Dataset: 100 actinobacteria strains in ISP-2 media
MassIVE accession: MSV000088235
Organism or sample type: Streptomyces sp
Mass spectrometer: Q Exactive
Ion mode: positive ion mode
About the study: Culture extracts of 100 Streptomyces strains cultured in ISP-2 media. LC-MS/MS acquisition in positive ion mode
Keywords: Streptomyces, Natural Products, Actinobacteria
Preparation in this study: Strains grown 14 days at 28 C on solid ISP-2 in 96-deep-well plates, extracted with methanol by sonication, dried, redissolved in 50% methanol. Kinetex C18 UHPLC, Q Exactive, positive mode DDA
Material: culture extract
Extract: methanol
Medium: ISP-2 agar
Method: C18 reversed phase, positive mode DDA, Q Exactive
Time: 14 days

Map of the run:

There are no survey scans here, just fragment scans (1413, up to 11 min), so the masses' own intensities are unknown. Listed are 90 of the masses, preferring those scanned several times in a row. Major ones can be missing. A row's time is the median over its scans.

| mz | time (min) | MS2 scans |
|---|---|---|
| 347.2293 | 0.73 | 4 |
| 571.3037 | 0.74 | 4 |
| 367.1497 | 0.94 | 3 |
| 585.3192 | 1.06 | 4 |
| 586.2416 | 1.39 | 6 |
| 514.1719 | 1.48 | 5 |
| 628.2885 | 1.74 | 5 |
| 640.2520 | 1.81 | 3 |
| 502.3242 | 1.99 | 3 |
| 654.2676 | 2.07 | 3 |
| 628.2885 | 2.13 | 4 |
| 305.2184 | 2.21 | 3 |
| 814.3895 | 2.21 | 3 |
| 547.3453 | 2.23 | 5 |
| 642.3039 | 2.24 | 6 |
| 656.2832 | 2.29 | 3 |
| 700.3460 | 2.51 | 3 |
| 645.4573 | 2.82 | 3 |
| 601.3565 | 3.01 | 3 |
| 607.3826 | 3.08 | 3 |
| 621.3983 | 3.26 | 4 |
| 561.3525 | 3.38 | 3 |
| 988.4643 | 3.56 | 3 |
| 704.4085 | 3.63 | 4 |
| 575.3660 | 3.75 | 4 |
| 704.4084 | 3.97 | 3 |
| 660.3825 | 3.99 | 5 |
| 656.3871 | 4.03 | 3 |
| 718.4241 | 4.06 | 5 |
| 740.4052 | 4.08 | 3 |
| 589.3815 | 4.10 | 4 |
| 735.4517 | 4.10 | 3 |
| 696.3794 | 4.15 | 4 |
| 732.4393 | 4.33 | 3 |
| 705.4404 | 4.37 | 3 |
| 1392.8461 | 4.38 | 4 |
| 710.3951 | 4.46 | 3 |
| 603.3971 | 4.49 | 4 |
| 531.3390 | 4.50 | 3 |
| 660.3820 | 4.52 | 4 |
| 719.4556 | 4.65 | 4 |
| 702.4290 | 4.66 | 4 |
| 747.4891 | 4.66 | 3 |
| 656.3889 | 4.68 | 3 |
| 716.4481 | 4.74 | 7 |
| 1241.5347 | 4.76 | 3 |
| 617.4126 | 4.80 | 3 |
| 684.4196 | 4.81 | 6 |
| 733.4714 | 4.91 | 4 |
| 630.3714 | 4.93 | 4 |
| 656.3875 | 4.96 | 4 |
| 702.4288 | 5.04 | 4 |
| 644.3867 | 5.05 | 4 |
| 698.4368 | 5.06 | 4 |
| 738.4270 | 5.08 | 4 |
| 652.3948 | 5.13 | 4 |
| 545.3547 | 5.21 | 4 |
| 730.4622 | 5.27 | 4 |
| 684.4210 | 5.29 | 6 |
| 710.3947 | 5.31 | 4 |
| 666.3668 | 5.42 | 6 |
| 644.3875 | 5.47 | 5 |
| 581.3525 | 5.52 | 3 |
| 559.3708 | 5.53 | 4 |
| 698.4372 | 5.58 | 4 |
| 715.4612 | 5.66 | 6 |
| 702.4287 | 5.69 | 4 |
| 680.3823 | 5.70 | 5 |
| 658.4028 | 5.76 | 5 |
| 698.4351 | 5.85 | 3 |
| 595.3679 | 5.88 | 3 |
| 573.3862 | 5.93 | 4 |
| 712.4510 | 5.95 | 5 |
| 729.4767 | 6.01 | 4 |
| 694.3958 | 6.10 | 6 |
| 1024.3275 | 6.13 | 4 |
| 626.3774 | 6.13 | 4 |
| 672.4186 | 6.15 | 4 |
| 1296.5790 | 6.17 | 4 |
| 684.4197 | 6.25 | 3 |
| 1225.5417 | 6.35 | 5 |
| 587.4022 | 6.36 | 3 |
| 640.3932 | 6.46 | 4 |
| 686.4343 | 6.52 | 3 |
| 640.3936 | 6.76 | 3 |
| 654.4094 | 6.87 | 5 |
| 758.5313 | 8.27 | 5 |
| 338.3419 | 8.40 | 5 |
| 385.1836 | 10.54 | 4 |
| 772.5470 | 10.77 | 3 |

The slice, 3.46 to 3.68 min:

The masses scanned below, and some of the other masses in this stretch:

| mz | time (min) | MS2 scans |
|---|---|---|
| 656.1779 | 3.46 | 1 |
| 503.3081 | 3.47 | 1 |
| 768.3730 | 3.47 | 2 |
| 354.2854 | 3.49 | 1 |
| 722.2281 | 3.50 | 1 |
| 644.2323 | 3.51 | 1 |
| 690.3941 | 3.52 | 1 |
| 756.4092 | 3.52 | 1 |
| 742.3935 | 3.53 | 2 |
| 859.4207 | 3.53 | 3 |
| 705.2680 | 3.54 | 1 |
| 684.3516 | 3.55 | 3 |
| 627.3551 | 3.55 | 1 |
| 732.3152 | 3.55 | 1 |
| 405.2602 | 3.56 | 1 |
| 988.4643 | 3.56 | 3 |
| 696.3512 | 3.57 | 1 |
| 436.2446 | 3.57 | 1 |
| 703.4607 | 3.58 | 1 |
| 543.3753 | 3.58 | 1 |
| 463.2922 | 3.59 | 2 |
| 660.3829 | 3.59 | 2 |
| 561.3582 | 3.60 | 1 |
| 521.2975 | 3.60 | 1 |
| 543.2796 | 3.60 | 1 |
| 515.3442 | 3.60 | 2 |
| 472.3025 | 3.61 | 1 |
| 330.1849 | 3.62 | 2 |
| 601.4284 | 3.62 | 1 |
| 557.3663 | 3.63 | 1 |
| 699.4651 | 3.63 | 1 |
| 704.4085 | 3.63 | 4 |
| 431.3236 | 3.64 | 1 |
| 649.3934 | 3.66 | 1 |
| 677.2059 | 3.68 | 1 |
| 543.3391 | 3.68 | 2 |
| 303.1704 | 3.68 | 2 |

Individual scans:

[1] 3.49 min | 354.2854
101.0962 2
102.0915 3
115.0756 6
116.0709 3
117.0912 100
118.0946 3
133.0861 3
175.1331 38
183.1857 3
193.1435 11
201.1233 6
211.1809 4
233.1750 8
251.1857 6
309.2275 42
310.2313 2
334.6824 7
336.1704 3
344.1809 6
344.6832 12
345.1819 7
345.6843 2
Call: Likely formula C17H36O6 ([M+NH4]+, ion C17H40NO6+). Estimated probability 0.94.
Assigned peaks: m/z 309.2275 C15H33O6+ (loss of C2H7N) | m/z 251.1857 C12H27O5+ (loss of C5H13NO) | m/z 193.1435 C9H21O4+ (loss of C8H19NO2) | m/z 175.1331 C9H19O3+ | m/z 117.0912 C6H13O2+ | m/z 115.0756 C6H11O2+
Candidates for C17H36O6 [M+NH4]+, with the chance of each: CCOCC(C)OCC(C)OCC(C)OCC(C)OCC(C)O, p=43% | CCOC(C)COC(C)COC(C)COC(C)COC(C)CO, p=11% | CCOCCCOCCCOCCCOCCCOCCCO (in silico), p=3% | none of these, p=43%

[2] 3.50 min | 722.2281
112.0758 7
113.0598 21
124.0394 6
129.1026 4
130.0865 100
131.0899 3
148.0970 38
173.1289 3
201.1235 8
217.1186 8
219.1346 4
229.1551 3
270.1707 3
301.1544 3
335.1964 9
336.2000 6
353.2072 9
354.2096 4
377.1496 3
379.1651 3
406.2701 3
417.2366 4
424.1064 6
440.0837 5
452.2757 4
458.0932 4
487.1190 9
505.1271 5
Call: Best ion formula, uncertain: C33H40NO17+. Estimated probability 0.63.
Assigned peaks: m/z 440.0837 C18H18NO12+ | m/z 336.2000 C15H30NO7+ | m/z 148.0970 C6H14NO3+ | m/z 130.0865 C6H12NO2+ | m/z 124.0394 C6H6NO2+ | m/z 113.0598 C6H9O2+ | m/z 112.0758 C6H10NO+

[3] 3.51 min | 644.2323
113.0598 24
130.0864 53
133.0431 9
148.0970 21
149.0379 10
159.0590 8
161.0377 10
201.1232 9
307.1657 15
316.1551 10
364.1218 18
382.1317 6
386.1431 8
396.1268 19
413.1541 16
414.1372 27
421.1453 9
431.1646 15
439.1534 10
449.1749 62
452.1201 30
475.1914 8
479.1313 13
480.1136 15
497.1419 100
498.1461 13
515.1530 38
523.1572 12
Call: Best ion formula, uncertain: C32H38NO13+. Estimated probability 0.87. Likely class: Anthracyclines.
Assigned peaks: m/z 523.1572 C28H27O10+ (loss of C4H11NO3) | m/z 515.1530 C26H27O11+ (loss of C6H11NO2) | m/z 497.1419 C26H25O10+ (loss of C6H13NO3) | m/z 480.1136 C21H22NO12+ (loss of C11H16O) | m/z 479.1313 C26H23O9+ (loss of C6H15NO4) | m/z 452.1201 C20H22NO11+ (loss of C12H16O2) | m/z 449.1749 C30H25O4+ | m/z 431.1646 C30H23O3+ | m/z 386.1431 C17H24NO9+ | m/z 316.1551 C18H22NO4+ | m/z 148.0970 C6H14NO3+ | m/z 130.0864 C6H12NO2+ | m/z 113.0598 C6H9O2+
Candidates for C32H37NO13 [M+H]+, with the chance of each: Sabarubicin, CC1OC(OC2C(O)CC(OC3CC(O)(C(=O)CO)Cc4c(O)c5c(c(O)c43)C(=O)c3ccccc3C5=O)OC2C)CC(N)C1O, p=24% | none of these, p=76%

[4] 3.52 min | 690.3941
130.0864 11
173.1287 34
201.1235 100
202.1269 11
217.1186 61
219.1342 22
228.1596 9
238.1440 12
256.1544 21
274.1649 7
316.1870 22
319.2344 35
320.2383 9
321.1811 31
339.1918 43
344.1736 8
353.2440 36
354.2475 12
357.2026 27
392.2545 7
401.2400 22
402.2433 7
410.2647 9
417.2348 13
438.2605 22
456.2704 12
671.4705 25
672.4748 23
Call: Fragments with one fitting formula: 130.0864 C6H12NO2+. Formula: undetermined. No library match.

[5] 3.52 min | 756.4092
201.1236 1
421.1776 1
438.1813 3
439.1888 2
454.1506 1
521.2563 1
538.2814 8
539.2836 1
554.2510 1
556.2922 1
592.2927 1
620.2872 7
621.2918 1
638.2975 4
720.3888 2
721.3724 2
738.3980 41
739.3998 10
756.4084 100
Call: Ion C42H55FN7O3S+; neutral C42H54FN7O3S, RDBE 19; structure open.
Assigned peaks: m/z 756.4084 C42H55FN7O3S+ precursor | m/z 738.3980 C42H53FN7O2S+ (loss of H2O) | m/z 721.3724 C42H50FN6O2S+ (loss of H2O + NH3) | m/z 720.3888 C42H51FN7OS+ (loss of 2 H2O) | m/z 638.2975 C37H41FN5O2S+ (loss of C5H14N2O) | m/z 620.2872 C39H41FN2O2S+•

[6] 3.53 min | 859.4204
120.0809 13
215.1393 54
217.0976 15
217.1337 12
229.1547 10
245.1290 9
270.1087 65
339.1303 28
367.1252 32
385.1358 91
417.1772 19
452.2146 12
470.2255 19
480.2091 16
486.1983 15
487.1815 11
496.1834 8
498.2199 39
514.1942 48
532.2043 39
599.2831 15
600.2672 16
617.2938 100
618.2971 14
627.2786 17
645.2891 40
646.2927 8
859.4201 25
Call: Best ion formula, uncertain: C40H59N8O13+. Estimated probability 0.61.
Assigned peaks: m/z 859.4201 C40H59N8O13+ precursor | m/z 245.1290 C14H17N2O2+ | m/z 229.1547 C11H21N2O3+ | m/z 217.1337 C13H17N2O+ | m/z 217.0976 C12H13N2O2+ | m/z 215.1393 C10H19N2O3+ | m/z 120.0809 C8H10N+

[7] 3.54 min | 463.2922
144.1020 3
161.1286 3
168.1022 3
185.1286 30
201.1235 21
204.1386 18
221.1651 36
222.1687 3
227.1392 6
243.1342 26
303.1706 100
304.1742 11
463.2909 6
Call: Likely formula C24H38N4O5 ([M+H]+, ion C24H39N4O5+). Estimated probability 0.95.
Assigned peaks: m/z 463.2909 C24H39N4O5+ precursor | m/z 303.1706 C17H23N2O3+ (loss of C7H16N2O2) | m/z 243.1342 C11H19N2O4+ | m/z 227.1392 C11H19N2O3+ | m/z 221.1651 C13H21N2O+ | m/z 204.1386 C13H18NO+ | m/z 185.1286 C9H17N2O2+
Candidates for C24H38N4O5 [M+H]+, with the chance of each: CC(=O)NCCCCCN(O)C(=O)CCC(=O)NCCCCCNC(=O)Cc1ccccc1 (in silico), p=10% | CC(=O)N(O)CCCCCNC(=O)CCC(=O)N(O)CCCCc1cccc(CC2CC2)n1, p=9% | none of these, p=81%

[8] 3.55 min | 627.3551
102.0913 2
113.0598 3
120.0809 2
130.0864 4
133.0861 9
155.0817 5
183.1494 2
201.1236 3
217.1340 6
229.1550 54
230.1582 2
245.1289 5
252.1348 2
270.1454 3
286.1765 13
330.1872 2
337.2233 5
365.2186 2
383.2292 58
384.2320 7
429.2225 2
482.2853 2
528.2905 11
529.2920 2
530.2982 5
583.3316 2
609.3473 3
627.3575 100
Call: Fragments with one fitting formula: 155.0817 C7H11N2O2+, 133.0861 C6H13O3+, 130.0864 C6H12NO2+, 113.0598 C6H9O2+. Commonly read as 133.0861 (polyethylene glycol unit), though other structures fit. Ranked ion formulas (unconfirmed): C35H52N2O6P+ 0.11. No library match.

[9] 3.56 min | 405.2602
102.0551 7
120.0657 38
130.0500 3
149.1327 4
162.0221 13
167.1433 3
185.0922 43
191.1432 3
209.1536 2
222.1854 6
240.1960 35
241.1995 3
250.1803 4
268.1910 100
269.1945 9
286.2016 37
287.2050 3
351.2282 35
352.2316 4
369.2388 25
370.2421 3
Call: Best ion formula, uncertain: C19H37N2O7+. Estimated probability 0.60.
Assigned peaks: m/z 369.2388 C19H33N2O5+ (loss of 2 H2O) | m/z 351.2282 C19H31N2O4+ (loss of 3 H2O) | m/z 286.2016 C15H28NO4+ (loss of C4H9NO3) | m/z 268.1910 C15H26NO3+ (loss of C4H11NO4) | m/z 240.1960 C14H26NO2+ (loss of C5H11NO5) | m/z 222.1854 C14H24NO+ (loss of C5H13NO6) | m/z 185.0922 C8H13N2O3+ | m/z 149.1327 C11H17+ | m/z 120.0657 C4H10NO3+ | m/z 102.0551 C4H8NO2+

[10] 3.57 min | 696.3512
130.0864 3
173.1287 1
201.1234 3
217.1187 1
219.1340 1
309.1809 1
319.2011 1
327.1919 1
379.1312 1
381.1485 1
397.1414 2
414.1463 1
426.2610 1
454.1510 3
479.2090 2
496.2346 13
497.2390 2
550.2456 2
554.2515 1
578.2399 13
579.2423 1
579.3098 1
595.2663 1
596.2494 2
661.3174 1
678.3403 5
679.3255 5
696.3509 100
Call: Mass differences fit NH3 to 679.3255, H2O to 678.3403. Fragments with one fitting formula: 130.0864 C6H12NO2+. Ranked ion formulas (unconfirmed): C37H50N3O10+ 0.19. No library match.

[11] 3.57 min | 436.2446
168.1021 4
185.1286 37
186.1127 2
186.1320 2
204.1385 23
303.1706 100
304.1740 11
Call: Ranked ion formulas (unconfirmed): C22H34N3O6+ 0.42. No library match.

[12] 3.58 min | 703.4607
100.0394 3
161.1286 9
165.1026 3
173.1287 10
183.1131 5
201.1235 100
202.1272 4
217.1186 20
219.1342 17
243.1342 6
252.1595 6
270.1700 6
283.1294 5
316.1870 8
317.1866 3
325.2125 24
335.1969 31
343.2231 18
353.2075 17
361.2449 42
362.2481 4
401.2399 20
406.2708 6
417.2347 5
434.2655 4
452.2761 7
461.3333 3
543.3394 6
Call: Likely formula C33H62N6O10 ([M+H]+, ion C33H63N6O10+). Estimated probability 0.96.
Assigned peaks: m/z 543.3394 C26H47N4O8+ (loss of C7H16N2O2) | m/z 452.2761 C23H38N3O6+ | m/z 417.2347 C18H33N4O7+ | m/z 406.2708 C22H36N3O4+ | m/z 361.2449 C16H33N4O5+ | m/z 316.1870 C14H26N3O5+ | m/z 252.1595 C14H22NO3+ | m/z 183.1131 C9H15N2O2+ | m/z 173.1287 C8H17N2O2+ | m/z 161.1286 C7H17N2O2+

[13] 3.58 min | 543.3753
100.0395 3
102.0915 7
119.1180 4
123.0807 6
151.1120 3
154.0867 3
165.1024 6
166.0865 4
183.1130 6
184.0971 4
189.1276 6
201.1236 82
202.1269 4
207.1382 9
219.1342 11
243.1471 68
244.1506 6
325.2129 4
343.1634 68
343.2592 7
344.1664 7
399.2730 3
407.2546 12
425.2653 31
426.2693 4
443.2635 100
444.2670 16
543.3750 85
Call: Fragments with one fitting formula: 165.1024 C9H13N2O+, 123.0807 C8H11O+, 102.0915 C5H12NO+. Ranked ion formulas (unconfirmed): C27H51N4O7+ 0.23. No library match.

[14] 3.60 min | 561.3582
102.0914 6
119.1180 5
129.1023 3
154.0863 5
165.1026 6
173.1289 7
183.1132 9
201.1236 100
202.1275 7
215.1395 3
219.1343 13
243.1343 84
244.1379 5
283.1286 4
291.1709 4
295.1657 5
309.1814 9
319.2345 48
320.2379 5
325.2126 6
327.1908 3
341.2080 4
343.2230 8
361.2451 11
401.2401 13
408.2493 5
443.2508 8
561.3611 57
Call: Tentative: deferoxamine (C25H48N6O8, [M+H]+), CC(=O)N(O)CCCCCNC(=O)CCC(=O)N(O)CCCCCNC(=O)CCC(=O)N(O)CCCCCN, or a close isomer.
Assigned peaks: m/z 561.3611 C25H49N6O8+ precursor | m/z 443.2508 C20H35N4O7+ (loss of C5H14N2O) | m/z 401.2401 C18H33N4O6+ (loss of C7H16N2O2) | m/z 361.2451 C16H33N4O5+ | m/z 319.2345 C14H31N4O4+ | m/z 283.1286 C13H19N2O5+ | m/z 183.1132 C9H15N2O2+ | m/z 165.1026 C9H13N2O+ | m/z 154.0863 C8H12NO2+ | m/z 119.1180 C5H15N2O+ | m/z 102.0914 C5H12NO+

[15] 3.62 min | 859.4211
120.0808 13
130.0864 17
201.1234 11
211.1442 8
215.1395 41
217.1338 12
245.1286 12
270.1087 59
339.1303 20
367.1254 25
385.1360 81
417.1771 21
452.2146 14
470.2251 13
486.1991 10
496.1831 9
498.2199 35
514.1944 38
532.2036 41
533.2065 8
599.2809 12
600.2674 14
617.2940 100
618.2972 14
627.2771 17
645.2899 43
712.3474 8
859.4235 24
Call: Best ion formula, uncertain: C40H59N8O13+. Estimated probability 0.61.
Assigned peaks: m/z 859.4235 C40H59N8O13+ precursor | m/z 245.1286 C14H17N2O2+ | m/z 217.1338 C13H17N2O+ | m/z 215.1395 C10H19N2O3+ | m/z 211.1442 C11H19N2O2+ | m/z 130.0864 C6H12NO2+ | m/z 120.0808 C8H10N+

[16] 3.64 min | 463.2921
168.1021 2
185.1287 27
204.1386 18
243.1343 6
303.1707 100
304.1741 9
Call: Likely formula C24H38N4O5 ([M+H]+, ion C24H39N4O5+). Estimated probability 0.96.
Assigned peaks: m/z 303.1707 C17H23N2O3+ (loss of C7H16N2O2) | m/z 243.1343 C11H19N2O4+ | m/z 204.1386 C13H18NO+ | m/z 185.1287 C9H17N2O2+
Candidates for C24H38N4O5 [M+H]+, with the chance of each: CC(=O)NCCCCCN(O)C(=O)CCC(=O)NCCCCCNC(=O)Cc1ccccc1 (in silico), p=10% | CC(=O)N(O)CCCCCNC(=O)CCC(=O)N(O)CCCCc1cccc(CC2CC2)n1, p=9% | none of these, p=81%

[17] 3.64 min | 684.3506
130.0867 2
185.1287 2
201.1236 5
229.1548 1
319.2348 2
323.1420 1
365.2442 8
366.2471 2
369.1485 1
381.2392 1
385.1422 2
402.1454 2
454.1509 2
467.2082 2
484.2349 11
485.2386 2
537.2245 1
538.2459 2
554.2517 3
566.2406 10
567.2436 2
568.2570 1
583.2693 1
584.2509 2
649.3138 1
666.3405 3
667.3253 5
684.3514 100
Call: Mass differences fit NH3 to 667.3253, H2O to 666.3405. Fragments with one fitting formula: 130.0867 C6H12NO2+. Ranked ion formulas (unconfirmed): C36H50N3O10+ 0.22. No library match.

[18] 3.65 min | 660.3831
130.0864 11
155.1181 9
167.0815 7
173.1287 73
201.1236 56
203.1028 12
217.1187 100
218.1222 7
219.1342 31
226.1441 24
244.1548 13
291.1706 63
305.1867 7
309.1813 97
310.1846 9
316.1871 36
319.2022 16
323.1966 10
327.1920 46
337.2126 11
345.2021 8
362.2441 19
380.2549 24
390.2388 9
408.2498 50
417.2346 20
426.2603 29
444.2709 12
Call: Likely formula C30H53N5O11 ([M+H]+, ion C30H54N5O11+). Estimated probability 0.76.
Assigned peaks: m/z 444.2709 C21H38N3O7+ | m/z 426.2603 C21H36N3O6+ | m/z 408.2498 C21H34N3O5+ | m/z 390.2388 C21H32N3O4+ | m/z 380.2549 C20H34N3O4+ | m/z 362.2441 C20H32N3O3+ | m/z 345.2021 C16H29N2O6+ | m/z 337.2126 C18H29N2O4+ | m/z 327.1920 C16H27N2O5+ | m/z 323.1966 C17H27N2O4+ | m/z 319.2022 C18H27N2O3+ | m/z 316.1871 C14H26N3O5+ | m/z 309.1813 C16H25N2O4+ | m/z 305.1867 C17H25N2O3+ | m/z 291.1706 C16H23N2O3+ | m/z 226.1441 C12H20NO3+ | m/z 219.1342 C9H19N2O4+ | m/z 217.1187 C9H17N2O4+ | m/z 203.1028 C8H15N2O4+ | m/z 173.1287 C8H17N2O2+ | m/z 167.0815 C8H11N2O2+ | m/z 155.1181 C8H15N2O+ | m/z 130.0864 C6H12NO2+

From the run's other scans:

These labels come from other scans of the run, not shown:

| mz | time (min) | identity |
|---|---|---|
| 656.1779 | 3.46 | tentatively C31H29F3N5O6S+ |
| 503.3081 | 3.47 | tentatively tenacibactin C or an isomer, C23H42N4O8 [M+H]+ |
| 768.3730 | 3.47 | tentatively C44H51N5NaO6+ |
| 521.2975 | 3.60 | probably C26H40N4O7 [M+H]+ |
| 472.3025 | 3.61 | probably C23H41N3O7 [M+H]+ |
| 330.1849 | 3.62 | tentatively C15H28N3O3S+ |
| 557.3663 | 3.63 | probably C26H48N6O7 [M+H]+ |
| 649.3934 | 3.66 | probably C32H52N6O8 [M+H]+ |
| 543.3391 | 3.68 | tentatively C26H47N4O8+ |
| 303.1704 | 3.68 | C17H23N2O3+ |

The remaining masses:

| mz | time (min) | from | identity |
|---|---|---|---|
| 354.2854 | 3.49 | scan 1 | probably C17H36O6 [M+NH4]+ |
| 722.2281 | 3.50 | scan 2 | tentatively C33H40NO17+ |
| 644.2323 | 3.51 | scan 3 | tentatively C32H38NO13+ |
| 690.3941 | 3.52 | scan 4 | unlabelled |
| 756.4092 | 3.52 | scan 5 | C42H55FN7O3S+ |
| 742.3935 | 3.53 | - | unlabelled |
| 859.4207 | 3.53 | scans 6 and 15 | tentatively C40H59N8O13+ |
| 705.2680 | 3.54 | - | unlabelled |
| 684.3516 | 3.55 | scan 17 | unlabelled |
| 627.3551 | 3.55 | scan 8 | unlabelled |
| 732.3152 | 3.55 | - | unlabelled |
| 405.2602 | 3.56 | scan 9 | tentatively C19H37N2O7+ |
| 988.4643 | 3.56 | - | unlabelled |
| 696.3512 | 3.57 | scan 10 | unlabelled |
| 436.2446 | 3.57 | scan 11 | unlabelled |
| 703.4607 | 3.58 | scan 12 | probably C33H62N6O10 [M+H]+ |
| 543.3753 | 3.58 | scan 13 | unlabelled |
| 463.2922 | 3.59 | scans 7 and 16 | probably C24H38N4O5 [M+H]+ |
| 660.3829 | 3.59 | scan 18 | probably C30H53N5O11 [M+H]+ |
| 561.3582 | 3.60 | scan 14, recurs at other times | tentatively deferoxamine or an isomer, C25H48N6O8 [M+H]+ (perhaps background, or a peak's tail) |
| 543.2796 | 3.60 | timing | probably [M+Na]+ of the molecule that gives 521.2975 (C26H40N4O7) |
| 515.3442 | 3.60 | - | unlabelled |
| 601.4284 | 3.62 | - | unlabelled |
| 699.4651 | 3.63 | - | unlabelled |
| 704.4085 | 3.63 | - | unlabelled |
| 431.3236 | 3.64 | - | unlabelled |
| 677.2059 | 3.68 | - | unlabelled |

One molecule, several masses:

- At 3.60 min, 2 masses probably come from one molecule, C26H40N4O7: 521.2975 [M+H]+ and 543.2796 [M+Na]+.